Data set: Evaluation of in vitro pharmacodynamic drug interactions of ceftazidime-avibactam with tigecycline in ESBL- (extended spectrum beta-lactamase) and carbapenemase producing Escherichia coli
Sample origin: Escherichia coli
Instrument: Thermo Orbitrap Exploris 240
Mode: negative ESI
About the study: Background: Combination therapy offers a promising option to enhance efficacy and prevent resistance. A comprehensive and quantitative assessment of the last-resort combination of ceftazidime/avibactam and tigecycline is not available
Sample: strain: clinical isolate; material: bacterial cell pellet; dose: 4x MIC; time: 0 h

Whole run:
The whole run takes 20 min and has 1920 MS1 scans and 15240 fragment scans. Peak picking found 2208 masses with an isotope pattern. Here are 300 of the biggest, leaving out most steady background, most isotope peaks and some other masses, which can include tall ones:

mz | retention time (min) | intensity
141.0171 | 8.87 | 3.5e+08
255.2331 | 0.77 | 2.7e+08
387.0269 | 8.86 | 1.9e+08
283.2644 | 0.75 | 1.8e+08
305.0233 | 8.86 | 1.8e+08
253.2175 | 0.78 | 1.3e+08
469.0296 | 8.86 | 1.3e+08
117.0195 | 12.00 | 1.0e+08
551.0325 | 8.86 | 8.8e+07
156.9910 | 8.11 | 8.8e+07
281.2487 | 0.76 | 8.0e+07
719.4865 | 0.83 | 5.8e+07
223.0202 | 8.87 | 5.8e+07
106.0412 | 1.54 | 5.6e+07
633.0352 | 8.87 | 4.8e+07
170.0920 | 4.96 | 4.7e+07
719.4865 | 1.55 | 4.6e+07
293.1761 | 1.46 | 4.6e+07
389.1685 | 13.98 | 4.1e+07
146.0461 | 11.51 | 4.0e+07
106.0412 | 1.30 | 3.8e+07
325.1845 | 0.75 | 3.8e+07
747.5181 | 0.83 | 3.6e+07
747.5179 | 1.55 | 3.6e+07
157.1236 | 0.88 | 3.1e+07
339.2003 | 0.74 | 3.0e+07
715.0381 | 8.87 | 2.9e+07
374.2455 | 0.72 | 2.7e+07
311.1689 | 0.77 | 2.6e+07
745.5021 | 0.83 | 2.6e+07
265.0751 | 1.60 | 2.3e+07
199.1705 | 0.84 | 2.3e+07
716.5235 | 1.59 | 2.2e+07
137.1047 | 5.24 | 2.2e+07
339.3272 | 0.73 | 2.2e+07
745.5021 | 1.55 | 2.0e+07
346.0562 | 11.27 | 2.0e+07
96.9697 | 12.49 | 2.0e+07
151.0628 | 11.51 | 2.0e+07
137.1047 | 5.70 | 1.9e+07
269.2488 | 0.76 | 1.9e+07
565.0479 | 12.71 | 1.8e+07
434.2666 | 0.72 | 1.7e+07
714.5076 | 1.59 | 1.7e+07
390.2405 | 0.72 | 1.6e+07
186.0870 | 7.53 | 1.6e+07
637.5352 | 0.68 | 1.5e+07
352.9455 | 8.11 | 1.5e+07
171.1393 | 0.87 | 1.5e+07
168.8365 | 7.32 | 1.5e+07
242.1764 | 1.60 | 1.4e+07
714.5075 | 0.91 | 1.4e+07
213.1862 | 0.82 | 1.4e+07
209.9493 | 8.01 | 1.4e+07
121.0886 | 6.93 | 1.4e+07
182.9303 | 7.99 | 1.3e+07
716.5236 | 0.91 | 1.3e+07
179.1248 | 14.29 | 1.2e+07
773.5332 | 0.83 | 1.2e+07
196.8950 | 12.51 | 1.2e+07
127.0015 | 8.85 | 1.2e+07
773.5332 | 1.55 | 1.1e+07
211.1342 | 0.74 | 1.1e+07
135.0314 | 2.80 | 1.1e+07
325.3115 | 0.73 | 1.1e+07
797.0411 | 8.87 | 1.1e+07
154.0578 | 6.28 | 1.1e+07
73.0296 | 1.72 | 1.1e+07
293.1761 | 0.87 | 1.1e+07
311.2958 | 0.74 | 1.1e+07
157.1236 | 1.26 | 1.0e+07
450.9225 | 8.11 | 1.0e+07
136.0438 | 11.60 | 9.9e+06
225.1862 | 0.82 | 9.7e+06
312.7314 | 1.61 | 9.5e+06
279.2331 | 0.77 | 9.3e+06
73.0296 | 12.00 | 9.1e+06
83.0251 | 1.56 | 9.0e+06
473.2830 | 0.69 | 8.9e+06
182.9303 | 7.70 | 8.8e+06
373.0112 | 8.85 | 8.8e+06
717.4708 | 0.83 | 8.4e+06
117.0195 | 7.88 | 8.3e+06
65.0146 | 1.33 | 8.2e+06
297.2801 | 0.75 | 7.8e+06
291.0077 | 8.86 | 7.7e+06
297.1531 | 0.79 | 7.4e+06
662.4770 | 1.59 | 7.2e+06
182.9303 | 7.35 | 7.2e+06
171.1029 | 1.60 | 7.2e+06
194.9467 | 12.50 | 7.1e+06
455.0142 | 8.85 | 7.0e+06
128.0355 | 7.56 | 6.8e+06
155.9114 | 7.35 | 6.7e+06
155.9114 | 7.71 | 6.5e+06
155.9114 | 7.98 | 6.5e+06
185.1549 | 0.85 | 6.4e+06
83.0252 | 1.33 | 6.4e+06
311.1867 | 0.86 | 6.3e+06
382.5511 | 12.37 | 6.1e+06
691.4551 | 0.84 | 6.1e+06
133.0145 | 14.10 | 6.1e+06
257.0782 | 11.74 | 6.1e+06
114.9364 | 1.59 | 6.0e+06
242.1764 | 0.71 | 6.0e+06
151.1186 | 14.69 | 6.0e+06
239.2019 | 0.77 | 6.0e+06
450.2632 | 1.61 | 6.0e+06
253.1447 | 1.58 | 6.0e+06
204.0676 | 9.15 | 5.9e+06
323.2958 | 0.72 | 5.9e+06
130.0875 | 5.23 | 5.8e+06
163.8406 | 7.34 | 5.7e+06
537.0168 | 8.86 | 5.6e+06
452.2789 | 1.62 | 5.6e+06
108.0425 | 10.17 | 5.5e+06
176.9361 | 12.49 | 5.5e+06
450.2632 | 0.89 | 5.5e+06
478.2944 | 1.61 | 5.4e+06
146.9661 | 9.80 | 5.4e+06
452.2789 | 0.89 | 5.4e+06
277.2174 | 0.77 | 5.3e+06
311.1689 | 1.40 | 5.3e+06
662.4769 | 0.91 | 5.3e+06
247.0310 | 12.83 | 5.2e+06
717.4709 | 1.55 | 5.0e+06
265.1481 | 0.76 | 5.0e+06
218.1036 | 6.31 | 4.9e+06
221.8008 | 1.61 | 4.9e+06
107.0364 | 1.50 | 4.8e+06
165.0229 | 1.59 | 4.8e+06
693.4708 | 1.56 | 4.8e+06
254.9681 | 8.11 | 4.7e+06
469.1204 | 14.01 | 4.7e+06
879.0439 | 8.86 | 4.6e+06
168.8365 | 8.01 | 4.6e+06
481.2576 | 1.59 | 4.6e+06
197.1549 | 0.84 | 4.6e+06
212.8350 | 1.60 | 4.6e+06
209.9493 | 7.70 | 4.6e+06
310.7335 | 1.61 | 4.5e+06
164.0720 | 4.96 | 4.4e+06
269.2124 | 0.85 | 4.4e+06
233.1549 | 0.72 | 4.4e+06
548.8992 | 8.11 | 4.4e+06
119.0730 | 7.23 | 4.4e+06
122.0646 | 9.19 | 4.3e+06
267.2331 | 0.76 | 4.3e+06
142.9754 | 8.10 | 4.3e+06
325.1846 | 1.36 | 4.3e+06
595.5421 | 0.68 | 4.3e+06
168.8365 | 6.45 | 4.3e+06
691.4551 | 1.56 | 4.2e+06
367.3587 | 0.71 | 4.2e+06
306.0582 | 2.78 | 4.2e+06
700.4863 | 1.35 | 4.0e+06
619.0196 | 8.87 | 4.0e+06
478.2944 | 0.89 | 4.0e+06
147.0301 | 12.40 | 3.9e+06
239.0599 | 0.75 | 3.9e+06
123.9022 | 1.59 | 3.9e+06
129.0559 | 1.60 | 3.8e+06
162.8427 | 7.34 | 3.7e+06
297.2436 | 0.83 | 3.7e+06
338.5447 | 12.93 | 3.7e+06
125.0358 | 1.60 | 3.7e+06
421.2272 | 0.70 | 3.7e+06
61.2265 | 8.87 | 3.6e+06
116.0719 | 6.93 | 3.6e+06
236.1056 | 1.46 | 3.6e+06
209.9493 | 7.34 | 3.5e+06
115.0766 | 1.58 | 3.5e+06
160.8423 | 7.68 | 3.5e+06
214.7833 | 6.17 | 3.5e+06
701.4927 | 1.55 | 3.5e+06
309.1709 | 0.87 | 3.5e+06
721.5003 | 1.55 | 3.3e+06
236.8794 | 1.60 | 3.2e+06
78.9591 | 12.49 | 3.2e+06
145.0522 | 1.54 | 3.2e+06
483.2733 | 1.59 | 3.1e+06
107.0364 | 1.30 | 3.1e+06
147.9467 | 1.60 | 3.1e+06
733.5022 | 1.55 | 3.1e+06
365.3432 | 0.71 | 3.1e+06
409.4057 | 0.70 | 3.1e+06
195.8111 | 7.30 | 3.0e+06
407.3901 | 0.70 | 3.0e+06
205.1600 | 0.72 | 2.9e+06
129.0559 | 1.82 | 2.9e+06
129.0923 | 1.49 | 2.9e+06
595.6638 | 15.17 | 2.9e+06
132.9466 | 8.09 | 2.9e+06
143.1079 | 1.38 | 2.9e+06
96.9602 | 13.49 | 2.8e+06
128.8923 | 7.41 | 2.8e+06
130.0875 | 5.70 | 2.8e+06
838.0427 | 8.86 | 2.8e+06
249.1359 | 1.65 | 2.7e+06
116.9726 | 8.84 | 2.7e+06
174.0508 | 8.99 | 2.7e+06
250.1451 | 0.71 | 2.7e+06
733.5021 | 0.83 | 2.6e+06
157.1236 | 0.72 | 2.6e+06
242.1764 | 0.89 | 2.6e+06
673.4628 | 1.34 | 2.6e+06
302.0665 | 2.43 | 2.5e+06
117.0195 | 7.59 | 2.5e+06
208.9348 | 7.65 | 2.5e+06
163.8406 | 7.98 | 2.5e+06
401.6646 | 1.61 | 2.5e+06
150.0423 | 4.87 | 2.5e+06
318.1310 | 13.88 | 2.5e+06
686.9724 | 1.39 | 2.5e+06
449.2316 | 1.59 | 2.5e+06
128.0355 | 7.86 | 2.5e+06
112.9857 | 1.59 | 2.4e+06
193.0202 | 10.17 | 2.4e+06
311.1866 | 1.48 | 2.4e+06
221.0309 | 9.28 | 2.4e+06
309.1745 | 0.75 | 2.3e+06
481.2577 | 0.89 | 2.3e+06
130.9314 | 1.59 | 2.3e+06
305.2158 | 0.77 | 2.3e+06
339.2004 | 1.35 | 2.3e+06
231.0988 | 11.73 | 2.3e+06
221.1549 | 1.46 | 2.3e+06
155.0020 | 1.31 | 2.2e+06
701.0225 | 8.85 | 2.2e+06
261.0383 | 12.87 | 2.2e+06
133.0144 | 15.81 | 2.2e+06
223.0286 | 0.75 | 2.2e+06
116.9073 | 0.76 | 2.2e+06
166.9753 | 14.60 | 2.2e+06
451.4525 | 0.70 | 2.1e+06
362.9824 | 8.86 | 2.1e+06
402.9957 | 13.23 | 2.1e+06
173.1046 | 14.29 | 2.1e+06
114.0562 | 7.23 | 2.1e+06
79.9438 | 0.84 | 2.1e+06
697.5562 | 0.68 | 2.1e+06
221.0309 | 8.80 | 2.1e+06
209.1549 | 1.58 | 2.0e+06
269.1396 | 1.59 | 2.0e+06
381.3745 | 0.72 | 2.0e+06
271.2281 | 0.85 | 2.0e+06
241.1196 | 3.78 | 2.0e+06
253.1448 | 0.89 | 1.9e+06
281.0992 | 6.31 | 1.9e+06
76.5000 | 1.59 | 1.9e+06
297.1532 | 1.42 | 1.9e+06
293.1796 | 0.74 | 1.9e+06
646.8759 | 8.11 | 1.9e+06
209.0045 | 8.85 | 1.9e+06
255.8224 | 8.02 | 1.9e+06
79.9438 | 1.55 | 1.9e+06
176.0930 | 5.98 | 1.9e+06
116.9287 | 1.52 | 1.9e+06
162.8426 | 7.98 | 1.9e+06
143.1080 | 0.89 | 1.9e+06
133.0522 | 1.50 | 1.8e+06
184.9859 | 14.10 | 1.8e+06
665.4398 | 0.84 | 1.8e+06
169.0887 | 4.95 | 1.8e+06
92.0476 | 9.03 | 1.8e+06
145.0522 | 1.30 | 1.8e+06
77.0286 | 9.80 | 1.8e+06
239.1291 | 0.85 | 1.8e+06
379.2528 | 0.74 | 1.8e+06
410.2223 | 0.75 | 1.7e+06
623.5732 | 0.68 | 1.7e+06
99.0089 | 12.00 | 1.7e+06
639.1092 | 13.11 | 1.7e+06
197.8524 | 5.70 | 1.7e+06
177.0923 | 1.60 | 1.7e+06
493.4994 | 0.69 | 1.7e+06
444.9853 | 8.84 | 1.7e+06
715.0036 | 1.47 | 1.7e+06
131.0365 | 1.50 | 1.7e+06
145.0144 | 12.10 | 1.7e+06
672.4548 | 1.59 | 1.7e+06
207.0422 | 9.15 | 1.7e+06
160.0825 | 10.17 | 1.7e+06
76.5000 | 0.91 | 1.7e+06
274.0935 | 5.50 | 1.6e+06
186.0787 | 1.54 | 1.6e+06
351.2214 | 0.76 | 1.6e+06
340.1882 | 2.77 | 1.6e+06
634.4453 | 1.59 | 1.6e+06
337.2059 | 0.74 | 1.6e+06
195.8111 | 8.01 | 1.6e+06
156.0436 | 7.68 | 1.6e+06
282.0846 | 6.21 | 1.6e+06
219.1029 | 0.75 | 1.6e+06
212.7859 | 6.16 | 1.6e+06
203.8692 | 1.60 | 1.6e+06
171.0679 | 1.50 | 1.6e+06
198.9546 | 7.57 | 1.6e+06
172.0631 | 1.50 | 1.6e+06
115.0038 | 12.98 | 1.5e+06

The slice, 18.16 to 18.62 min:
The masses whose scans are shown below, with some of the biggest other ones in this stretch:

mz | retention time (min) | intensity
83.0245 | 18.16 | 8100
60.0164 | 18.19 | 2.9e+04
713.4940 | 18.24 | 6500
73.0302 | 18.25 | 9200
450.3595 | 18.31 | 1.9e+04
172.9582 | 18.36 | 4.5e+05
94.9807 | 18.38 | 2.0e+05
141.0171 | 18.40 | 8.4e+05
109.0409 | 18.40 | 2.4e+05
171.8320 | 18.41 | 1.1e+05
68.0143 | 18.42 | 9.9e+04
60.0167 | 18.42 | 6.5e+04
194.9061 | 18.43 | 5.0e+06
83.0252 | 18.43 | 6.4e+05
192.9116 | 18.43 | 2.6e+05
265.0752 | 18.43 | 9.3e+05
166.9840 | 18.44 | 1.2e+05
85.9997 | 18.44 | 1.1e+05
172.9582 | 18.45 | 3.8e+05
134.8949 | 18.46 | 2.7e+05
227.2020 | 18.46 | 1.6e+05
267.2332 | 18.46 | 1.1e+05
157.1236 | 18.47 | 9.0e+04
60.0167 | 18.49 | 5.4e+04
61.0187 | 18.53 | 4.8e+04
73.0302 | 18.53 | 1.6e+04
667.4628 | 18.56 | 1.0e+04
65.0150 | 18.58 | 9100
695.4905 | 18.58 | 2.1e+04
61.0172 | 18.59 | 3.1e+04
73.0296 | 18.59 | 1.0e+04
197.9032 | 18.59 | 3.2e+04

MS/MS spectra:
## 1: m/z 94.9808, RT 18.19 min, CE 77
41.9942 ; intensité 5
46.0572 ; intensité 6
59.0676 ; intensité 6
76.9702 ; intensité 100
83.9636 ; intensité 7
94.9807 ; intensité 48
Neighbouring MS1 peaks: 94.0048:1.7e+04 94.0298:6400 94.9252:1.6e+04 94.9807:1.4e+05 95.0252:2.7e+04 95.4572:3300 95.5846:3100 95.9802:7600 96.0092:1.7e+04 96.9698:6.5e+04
Ion formula CH3O3S-; adduct and structure open. This scan alone may not settle the call. Estimated probability 0.98.
Candidates for CH4O3S [M-H]-, with the chance of each:
Methanesulfonic acid, CS(=O)(=O)O, p=26%
C=S(=O)(O)O, p=5%
hydroxymethanesulfinic acid, O=S(O)CO, p=3%
none of these, p=66%
Annotated peaks:
94.9807 = CH3O3S- (precursor)
76.9702 = CHO2S- (H2O lost)

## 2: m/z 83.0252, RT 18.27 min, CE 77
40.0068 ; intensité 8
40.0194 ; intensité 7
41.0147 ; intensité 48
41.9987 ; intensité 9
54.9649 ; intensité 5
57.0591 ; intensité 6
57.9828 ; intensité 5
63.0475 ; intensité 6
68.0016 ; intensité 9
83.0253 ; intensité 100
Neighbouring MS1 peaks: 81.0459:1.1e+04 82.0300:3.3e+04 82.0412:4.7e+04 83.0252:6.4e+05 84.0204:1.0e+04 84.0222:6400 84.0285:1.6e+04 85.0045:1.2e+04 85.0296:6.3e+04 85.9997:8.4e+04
C3H3N2O-; most likely C3H4N2O as [M-H]-. No structure assigned. Estimated probability 0.96.
Candidates for C3H4N2O [M-H]-, with the chance of each:
N-cyanoacetamide, CC(=O)NC#N, p=30%
none of these, p=70%
Annotated peaks:
83.0253 = C3H3N2O- (precursor)
68.0016 = C2N2O-•
41.9987 = CNO- (C2H3N lost)
40.0194 = C2H2N- (HNCO lost)

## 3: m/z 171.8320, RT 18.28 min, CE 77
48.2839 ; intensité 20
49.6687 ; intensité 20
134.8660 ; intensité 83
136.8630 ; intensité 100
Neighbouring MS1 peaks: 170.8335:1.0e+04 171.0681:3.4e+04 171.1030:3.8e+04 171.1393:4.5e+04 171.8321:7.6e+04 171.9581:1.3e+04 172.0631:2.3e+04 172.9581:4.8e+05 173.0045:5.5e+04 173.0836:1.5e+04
Likely inorganic or metal-containing ion. This scan alone may not settle the call. Estimated probability 0.78.

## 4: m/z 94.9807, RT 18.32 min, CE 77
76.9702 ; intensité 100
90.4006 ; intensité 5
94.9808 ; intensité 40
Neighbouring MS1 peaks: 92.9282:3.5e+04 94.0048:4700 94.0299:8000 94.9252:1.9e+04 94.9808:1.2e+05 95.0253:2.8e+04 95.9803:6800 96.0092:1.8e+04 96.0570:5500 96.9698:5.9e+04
Ion formula CH3O3S-; adduct and structure open. This scan alone may not settle the call. Estimated probability 0.98.
Candidates for CH4O3S [M-H]-, with the chance of each:
Methanesulfonic acid, CS(=O)(=O)O, p=26%
C=S(=O)(O)O, p=6%
hydroxymethanesulfinic acid, O=S(O)CO, p=3%
none of these, p=65%
Annotated peaks:
94.9808 = CH3O3S- (precursor)
76.9702 = CHO2S- (H2O lost)

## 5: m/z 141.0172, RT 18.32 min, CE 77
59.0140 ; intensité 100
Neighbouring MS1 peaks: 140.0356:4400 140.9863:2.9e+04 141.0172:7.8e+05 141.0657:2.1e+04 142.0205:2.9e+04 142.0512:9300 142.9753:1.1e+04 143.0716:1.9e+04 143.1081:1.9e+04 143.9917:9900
Tentative composition C4H6NaO4-. Another ion of the same compound would help confirm this. Estimated probability 0.87.
Annotated peaks:
59.0140 = C2H3O2- (C2H3NaO2 lost)

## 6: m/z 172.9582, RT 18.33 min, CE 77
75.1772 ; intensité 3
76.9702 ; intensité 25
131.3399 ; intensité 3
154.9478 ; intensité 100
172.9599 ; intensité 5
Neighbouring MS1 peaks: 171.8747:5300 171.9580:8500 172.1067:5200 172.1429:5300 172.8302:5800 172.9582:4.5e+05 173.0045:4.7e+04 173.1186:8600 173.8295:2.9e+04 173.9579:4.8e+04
Tentative composition C2H5O5S2-. This scan alone may not settle the call. Estimated probability 0.81.
Annotated peaks:
172.9599 = C2H5O5S2- (precursor)
154.9478 = C2H3O4S2- (H2O lost)
76.9702 = CHO2S- (CH4O3S lost)

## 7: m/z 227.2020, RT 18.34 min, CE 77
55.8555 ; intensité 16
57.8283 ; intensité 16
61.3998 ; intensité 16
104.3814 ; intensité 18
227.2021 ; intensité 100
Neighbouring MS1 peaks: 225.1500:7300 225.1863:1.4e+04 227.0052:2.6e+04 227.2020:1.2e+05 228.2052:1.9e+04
Ion formula C14H27O2-; adduct and structure open. This scan alone may not settle the call.

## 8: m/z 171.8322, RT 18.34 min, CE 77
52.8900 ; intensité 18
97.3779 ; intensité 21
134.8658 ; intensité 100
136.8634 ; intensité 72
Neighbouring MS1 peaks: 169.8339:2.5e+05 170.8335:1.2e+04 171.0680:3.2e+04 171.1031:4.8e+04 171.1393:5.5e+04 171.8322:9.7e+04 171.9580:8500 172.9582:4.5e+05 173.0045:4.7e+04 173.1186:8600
Likely inorganic or metal-containing ion. This scan alone may not settle the call. Estimated probability 0.78.

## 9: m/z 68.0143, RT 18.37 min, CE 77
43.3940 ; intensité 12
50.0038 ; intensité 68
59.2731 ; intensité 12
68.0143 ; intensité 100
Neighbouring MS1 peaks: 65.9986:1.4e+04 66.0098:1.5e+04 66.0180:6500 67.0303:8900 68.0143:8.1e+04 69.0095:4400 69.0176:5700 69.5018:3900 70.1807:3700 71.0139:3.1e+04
C3H2NO-; most likely C3H3NO as [M-H]-. No structure assigned. This scan alone may not settle the call. Estimated probability 0.84.
Annotated peaks:
68.0143 = C3H2NO- (precursor)
50.0038 = C3N- (H2O lost)

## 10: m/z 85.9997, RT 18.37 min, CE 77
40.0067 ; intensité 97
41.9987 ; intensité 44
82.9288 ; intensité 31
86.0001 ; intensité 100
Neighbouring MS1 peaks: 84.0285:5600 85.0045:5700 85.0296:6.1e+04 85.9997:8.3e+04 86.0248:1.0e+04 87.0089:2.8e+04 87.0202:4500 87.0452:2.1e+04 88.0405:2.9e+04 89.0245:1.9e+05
Tentative composition CN3O2-.

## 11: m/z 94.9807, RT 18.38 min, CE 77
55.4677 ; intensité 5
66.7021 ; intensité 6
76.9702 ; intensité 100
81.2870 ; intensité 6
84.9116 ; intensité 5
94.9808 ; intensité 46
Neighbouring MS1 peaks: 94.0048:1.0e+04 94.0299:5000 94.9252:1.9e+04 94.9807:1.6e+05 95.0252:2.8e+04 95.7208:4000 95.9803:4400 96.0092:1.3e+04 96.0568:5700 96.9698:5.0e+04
CH3O3S-; most likely CH4O3S as [M-H]-. No structure assigned. This scan alone may not settle the call. Estimated probability 0.78.
Candidates for CH4O3S [M-H]-, with the chance of each:
Methanesulfonic acid, CS(=O)(=O)O, p=29%
C=S(=O)(O)O, p=5%
hydroxymethanesulfinic acid, O=S(O)CO, p=3%
none of these, p=63%
Annotated peaks:
94.9808 = CH3O3S- (precursor)
76.9702 = CHO2S- (H2O lost)

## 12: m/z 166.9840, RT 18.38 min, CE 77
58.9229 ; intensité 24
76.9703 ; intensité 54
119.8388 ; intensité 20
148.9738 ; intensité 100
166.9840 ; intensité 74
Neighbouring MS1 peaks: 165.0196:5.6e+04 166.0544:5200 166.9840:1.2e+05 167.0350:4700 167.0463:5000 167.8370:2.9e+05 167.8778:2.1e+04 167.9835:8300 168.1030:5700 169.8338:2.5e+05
Likely inorganic or metal-containing ion. Estimated probability 0.65.

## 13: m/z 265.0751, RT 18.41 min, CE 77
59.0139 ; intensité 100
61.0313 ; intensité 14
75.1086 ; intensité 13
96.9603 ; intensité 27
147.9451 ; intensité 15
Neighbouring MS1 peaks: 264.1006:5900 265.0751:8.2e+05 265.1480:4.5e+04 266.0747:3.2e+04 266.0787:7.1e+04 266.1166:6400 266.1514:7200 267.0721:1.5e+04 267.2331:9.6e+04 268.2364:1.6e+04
Tentative composition C10H17O6S-. Estimated probability 0.52.
Annotated peaks:
96.9603 = HO4S-
59.0139 = C2H3O2-

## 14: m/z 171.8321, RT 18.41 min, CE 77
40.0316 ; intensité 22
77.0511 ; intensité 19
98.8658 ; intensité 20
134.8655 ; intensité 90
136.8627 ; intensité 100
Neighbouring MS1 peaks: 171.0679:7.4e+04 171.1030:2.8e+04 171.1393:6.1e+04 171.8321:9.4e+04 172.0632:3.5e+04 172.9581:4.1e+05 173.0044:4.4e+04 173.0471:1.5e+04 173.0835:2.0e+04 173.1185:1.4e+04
Likely inorganic or metal-containing ion. Estimated probability 0.65.

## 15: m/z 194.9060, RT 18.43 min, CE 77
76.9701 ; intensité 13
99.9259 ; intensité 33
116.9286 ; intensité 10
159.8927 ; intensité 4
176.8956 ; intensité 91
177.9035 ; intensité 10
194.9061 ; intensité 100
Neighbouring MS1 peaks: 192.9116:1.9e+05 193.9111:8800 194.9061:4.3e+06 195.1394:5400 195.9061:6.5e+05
Likely inorganic or metal-containing ion. Estimated probability 0.80.

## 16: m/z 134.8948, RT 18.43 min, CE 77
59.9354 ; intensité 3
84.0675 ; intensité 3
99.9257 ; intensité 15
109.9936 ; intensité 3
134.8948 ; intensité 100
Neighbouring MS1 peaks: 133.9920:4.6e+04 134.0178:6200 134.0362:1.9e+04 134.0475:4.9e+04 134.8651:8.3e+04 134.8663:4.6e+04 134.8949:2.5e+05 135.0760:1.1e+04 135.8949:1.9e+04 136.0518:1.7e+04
Likely inorganic or metal-containing ion. This scan alone may not settle the call. Estimated probability 0.78.

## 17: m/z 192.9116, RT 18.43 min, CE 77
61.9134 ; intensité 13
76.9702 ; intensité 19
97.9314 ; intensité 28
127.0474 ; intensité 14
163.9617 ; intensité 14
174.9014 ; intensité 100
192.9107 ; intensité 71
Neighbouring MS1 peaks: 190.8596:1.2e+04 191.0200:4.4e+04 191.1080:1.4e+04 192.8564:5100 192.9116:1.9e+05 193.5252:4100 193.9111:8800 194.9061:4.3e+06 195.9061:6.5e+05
Likely inorganic or metal-containing ion. This scan alone may not settle the call. Estimated probability 0.78.

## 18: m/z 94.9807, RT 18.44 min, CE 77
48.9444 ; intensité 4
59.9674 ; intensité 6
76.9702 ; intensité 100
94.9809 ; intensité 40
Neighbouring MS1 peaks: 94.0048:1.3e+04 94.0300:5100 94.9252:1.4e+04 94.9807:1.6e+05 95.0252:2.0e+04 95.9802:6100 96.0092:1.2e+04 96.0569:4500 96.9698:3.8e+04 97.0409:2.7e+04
Ion formula CH3O3S-; adduct and structure open. This scan alone may not settle the call. Estimated probability 0.93.
Candidates for CH4O3S [M-H]-, with the chance of each:
Methanesulfonic acid, CS(=O)(=O)O, p=26%
C=S(=O)(O)O, p=3%
none of these, p=71%
Annotated peaks:
94.9809 = CH3O3S- (precursor)
76.9702 = CHO2S- (H2O lost)

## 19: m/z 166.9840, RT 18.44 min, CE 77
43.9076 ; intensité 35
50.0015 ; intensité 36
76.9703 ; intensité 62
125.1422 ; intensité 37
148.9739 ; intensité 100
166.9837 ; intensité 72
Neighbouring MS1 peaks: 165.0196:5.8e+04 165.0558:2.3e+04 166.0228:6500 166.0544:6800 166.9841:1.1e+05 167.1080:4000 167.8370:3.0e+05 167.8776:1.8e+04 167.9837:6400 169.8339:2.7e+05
Likely inorganic or metal-containing ion. Estimated probability 0.65.

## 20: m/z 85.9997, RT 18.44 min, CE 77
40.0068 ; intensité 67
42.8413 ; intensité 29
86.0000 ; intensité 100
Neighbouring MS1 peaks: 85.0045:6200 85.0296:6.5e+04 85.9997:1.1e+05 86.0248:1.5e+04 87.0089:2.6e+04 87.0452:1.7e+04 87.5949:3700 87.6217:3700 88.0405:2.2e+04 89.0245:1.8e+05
Ion formula CN3O2-; adduct and structure open. This scan alone may not settle the call.

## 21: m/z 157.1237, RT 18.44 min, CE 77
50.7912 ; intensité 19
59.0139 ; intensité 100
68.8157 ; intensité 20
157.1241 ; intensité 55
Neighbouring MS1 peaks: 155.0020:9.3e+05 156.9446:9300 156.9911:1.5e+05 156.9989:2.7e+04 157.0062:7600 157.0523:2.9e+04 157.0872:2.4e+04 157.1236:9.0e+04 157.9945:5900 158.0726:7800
C9H17O2-; most likely C9H18O2 as [M-H]-. No structure assigned. This scan alone may not settle the call. Estimated probability 0.86. The spectrum may be mixed.
Candidates for C9H18O2 [M-H]-, with the chance of each:
Heptyl acetate, CCCCCCCOC(C)=O, p=26%
none of these, p=74%
Annotated peaks:
157.1241 = C9H17O2- (precursor)
59.0139 = C2H3O2- (C7H14 lost)

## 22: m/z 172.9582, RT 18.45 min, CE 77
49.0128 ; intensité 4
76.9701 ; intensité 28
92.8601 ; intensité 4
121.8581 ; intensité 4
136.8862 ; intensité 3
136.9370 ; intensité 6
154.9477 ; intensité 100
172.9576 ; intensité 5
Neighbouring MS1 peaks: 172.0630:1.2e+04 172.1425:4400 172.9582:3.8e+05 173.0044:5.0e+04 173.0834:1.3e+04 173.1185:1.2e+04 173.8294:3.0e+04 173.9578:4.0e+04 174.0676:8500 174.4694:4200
Tentative composition C2H5O5S2-. This scan alone may not settle the call. Estimated probability 0.81.
Annotated peaks:
172.9576 = C2H5O5S2- (precursor)
154.9477 = C2H3O4S2- (H2O lost)
136.9370 = C2HO3S2- (2 H2O lost)
76.9701 = CHO2S- (CH4O3S lost)

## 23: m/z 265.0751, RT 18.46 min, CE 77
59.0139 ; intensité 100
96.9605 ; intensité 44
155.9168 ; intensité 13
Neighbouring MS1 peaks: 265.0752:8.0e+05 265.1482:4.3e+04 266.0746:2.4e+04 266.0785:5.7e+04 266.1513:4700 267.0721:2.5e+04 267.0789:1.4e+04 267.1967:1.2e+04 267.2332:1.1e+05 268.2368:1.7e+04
Tentative composition C10H17O6S-. Estimated probability 0.87.
Annotated peaks:
96.9605 = HO4S-
59.0139 = C2H3O2-

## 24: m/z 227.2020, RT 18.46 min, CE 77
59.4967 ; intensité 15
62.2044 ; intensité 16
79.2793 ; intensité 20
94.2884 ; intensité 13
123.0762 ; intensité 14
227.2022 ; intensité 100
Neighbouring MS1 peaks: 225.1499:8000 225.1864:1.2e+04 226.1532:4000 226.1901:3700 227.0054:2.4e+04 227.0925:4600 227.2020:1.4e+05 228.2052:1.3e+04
Tentative composition C14H27O2-. This scan alone may not settle the call.

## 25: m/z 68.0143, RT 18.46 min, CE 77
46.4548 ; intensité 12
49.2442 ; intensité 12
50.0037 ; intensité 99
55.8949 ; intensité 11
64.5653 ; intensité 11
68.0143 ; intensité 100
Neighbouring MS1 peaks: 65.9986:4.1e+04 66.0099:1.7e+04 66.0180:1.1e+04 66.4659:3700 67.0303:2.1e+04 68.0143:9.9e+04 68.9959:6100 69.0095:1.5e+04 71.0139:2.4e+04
C3H2NO-; most likely C3H3NO as [M-H]-. No structure assigned. Estimated probability 0.89.
Annotated peaks:
68.0143 = C3H2NO- (precursor)
50.0037 = C3N- (H2O lost)

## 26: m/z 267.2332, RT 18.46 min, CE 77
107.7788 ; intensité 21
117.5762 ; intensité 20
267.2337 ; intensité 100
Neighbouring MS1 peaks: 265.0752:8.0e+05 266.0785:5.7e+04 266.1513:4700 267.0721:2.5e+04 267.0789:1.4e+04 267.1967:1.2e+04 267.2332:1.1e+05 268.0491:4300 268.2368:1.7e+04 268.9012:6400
Tentative composition C17H31O2-. This scan alone may not settle the call.

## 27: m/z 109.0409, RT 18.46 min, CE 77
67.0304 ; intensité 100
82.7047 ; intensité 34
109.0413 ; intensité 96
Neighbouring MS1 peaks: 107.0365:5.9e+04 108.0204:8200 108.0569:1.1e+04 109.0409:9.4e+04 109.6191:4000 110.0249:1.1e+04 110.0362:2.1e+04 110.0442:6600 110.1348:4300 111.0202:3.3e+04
C5H5N2O-; most likely C5H6N2O as [M-H]-. No structure assigned. This scan alone may not settle the call. Estimated probability 0.87.
Candidates for C5H6N2O [M-H]-, with the chance of each:
1-Acetylimidazole, CC(=O)n1ccnc1, p=23%
N-(1-cyanoethenyl)acetamide, C=C(C#N)NC(C)=O, p=3%
none of these, p=74%
Annotated peaks:
109.0413 = C5H5N2O- (precursor)
67.0304 = C3H3N2- (C2H2O lost)

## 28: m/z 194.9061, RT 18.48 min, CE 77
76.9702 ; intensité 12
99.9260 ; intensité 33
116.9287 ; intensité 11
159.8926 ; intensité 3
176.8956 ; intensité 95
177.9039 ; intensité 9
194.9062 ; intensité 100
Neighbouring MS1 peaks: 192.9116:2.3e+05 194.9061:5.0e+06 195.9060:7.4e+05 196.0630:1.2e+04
Likely inorganic or metal-containing ion. Estimated probability 0.80.

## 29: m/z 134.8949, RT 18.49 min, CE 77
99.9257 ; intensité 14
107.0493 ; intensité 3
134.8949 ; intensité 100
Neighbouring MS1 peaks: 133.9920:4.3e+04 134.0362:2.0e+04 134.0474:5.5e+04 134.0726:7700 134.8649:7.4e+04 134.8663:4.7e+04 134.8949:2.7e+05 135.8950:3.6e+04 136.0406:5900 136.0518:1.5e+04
Likely inorganic or metal-containing ion. This scan alone may not settle the call. Estimated probability 0.78.

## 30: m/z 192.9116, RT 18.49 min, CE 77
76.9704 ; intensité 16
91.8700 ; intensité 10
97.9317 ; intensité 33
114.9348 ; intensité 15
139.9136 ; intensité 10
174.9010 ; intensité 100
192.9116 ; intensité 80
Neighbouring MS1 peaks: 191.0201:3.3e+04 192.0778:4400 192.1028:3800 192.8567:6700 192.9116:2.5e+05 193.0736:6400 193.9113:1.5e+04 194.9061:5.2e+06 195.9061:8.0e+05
Likely inorganic or metal-containing ion. This scan alone may not settle the call. Estimated probability 0.78.

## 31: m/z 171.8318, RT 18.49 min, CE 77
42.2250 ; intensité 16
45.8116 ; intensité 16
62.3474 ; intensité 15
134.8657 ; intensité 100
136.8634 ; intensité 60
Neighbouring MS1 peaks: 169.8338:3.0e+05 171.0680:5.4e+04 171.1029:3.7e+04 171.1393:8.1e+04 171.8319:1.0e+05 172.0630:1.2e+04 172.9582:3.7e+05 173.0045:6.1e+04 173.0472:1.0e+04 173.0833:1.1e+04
Likely inorganic or metal-containing ion. This scan alone may not settle the call. Estimated probability 0.78.

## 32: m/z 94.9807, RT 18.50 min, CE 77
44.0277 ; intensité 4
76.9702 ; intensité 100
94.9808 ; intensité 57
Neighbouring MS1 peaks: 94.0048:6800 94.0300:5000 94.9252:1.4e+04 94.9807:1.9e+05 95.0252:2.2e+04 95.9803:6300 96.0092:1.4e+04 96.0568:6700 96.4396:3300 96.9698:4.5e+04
Ion formula CH3O3S-; adduct and structure open. This scan alone may not settle the call. Estimated probability 0.94.
Candidates for CH4O3S [M-H]-, with the chance of each:
Methanesulfonic acid, CS(=O)(=O)O, p=23%
C=S(=O)(O)O, p=4%
none of these, p=73%
Annotated peaks:
94.9808 = CH3O3S- (precursor)
76.9702 = CHO2S- (H2O lost)

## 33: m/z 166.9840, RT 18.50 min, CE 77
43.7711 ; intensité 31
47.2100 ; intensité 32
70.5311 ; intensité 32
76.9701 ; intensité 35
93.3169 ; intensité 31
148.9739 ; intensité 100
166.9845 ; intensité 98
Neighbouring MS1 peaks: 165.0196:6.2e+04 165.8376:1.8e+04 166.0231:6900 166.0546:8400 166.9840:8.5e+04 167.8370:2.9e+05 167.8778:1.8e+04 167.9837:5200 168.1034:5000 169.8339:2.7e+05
Likely inorganic or metal-containing ion. Estimated probability 0.80.

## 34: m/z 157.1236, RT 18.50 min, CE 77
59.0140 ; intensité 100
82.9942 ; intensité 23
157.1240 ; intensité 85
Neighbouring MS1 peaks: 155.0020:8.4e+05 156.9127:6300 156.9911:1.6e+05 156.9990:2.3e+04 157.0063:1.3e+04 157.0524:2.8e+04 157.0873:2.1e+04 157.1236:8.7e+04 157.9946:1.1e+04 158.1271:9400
C9H17O2-; most likely C9H18O2 as [M-H]-. No structure assigned. This scan alone may not settle the call. Estimated probability 0.77. The spectrum may be mixed.
Candidates for C9H18O2 [M-H]-, with the chance of each:
Heptyl acetate, CCCCCCCOC(C)=O, p=30%
none of these, p=70%
Annotated peaks:
157.1240 = C9H17O2- (precursor)
59.0140 = C2H3O2- (C7H14 lost)

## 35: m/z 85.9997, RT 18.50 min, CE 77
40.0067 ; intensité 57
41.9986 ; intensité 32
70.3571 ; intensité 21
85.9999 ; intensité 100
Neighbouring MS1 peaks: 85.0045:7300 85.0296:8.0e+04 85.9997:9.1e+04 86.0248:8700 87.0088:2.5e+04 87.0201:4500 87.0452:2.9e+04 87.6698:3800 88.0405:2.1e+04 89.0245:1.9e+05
Ion formula CN3O2-; adduct and structure open.

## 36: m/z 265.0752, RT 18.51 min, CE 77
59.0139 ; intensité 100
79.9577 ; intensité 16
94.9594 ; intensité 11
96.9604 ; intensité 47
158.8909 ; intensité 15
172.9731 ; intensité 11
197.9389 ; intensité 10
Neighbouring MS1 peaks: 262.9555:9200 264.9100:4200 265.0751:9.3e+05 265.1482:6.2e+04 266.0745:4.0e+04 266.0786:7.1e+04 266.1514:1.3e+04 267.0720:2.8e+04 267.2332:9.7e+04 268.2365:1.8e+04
Tentative composition C10H17O6S-. This scan alone may not settle the call. Estimated probability 0.87.
Annotated peaks:
96.9604 = HO4S-
59.0139 = C2H3O2-

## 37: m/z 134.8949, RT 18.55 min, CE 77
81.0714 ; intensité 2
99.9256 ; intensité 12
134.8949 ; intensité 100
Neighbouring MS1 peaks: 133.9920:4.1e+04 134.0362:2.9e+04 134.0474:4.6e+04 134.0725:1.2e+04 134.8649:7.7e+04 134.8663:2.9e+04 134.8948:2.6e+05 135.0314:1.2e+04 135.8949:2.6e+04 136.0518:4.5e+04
Likely inorganic or metal-containing ion. This scan alone may not settle the call. Estimated probability 0.78.

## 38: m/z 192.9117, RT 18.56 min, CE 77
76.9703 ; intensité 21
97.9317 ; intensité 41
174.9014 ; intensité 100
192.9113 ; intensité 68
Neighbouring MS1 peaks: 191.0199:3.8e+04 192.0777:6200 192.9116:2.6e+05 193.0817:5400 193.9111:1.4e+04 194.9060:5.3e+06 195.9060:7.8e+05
Likely inorganic or metal-containing ion. This scan alone may not settle the call. Estimated probability 0.78.

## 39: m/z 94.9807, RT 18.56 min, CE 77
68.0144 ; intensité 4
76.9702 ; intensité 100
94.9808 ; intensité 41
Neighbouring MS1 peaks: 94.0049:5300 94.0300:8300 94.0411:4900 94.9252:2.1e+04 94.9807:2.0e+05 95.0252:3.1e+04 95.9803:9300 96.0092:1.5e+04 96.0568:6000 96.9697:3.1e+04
CH3O3S-; most likely CH4O3S as [M-H]-. No structure assigned. This scan alone may not settle the call. Estimated probability 0.72.
Candidates for CH4O3S [M-H]-, with the chance of each:
Methanesulfonic acid, CS(=O)(=O)O, p=29%
C=S(=O)(O)O, p=5%
hydroxymethanesulfinic acid, O=S(O)CO, p=3%
none of these, p=63%
Annotated peaks:
94.9808 = CH3O3S- (precursor)
76.9702 = CHO2S- (H2O lost)

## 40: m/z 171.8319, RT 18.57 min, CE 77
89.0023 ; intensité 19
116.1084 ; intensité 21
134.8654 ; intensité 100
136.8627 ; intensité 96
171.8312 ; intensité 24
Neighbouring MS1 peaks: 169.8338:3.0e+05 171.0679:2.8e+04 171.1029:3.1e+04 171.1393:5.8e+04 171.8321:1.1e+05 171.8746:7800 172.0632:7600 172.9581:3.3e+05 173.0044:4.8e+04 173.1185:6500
Likely inorganic or metal-containing ion. Estimated probability 0.65.

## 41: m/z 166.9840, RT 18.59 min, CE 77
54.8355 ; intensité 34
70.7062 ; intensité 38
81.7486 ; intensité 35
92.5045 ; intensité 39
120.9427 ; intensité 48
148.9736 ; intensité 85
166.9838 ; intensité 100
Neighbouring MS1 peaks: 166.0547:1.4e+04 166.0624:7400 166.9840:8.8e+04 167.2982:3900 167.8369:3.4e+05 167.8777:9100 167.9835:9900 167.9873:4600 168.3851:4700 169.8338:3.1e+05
Tentative composition C4H7O3S2-. This scan alone may not settle the call.

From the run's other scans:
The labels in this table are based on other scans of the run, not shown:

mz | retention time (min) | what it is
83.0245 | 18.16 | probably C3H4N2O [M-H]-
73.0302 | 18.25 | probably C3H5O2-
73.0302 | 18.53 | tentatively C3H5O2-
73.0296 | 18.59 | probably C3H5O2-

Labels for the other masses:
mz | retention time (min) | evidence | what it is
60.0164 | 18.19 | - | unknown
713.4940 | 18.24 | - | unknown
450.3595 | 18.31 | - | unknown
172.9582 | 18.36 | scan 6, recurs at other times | tentatively C2H5O5S2- (perhaps background, or a peak's tail)
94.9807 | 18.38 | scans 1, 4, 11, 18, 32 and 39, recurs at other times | probably CH4O3S [M-H]- (perhaps background, or a peak's tail)
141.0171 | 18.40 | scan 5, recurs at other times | tentatively C4H6NaO4- (perhaps background, or a peak's tail)
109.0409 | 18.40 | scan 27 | probably C5H6N2O [M-H]-
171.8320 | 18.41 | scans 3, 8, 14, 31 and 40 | probably an inorganic or metal-containing ion
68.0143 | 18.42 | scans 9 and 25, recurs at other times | probably C3H3NO [M-H]- (perhaps background, or a peak's tail)
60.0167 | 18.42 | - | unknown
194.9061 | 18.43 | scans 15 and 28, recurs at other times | probably an inorganic or metal-containing ion (perhaps background, or a peak's tail)
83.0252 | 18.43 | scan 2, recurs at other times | probably C3H4N2O [M-H]- (perhaps background, or a peak's tail)
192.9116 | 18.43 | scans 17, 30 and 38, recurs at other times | probably an inorganic or metal-containing ion (perhaps background, or a peak's tail)
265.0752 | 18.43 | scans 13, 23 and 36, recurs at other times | tentatively C10H17O6S- (perhaps background, or a peak's tail)
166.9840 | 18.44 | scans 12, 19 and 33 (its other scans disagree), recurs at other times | probably an inorganic or metal-containing ion (perhaps background, or a peak's tail)
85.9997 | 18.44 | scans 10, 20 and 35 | tentatively CN3O2-
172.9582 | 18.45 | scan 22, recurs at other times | tentatively C2H5O5S2- (perhaps background, or a peak's tail)
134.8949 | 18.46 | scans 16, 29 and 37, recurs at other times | probably an inorganic or metal-containing ion (perhaps background, or a peak's tail)
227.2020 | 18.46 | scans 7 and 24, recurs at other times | probably C14H27O2- (perhaps background, or a peak's tail)
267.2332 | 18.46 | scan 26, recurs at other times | tentatively C17H31O2- (perhaps background, or a peak's tail)
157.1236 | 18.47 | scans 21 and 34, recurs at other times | probably C9H18O2 [M-H]- (the spectrum may be mixed) (perhaps background, or a peak's tail)
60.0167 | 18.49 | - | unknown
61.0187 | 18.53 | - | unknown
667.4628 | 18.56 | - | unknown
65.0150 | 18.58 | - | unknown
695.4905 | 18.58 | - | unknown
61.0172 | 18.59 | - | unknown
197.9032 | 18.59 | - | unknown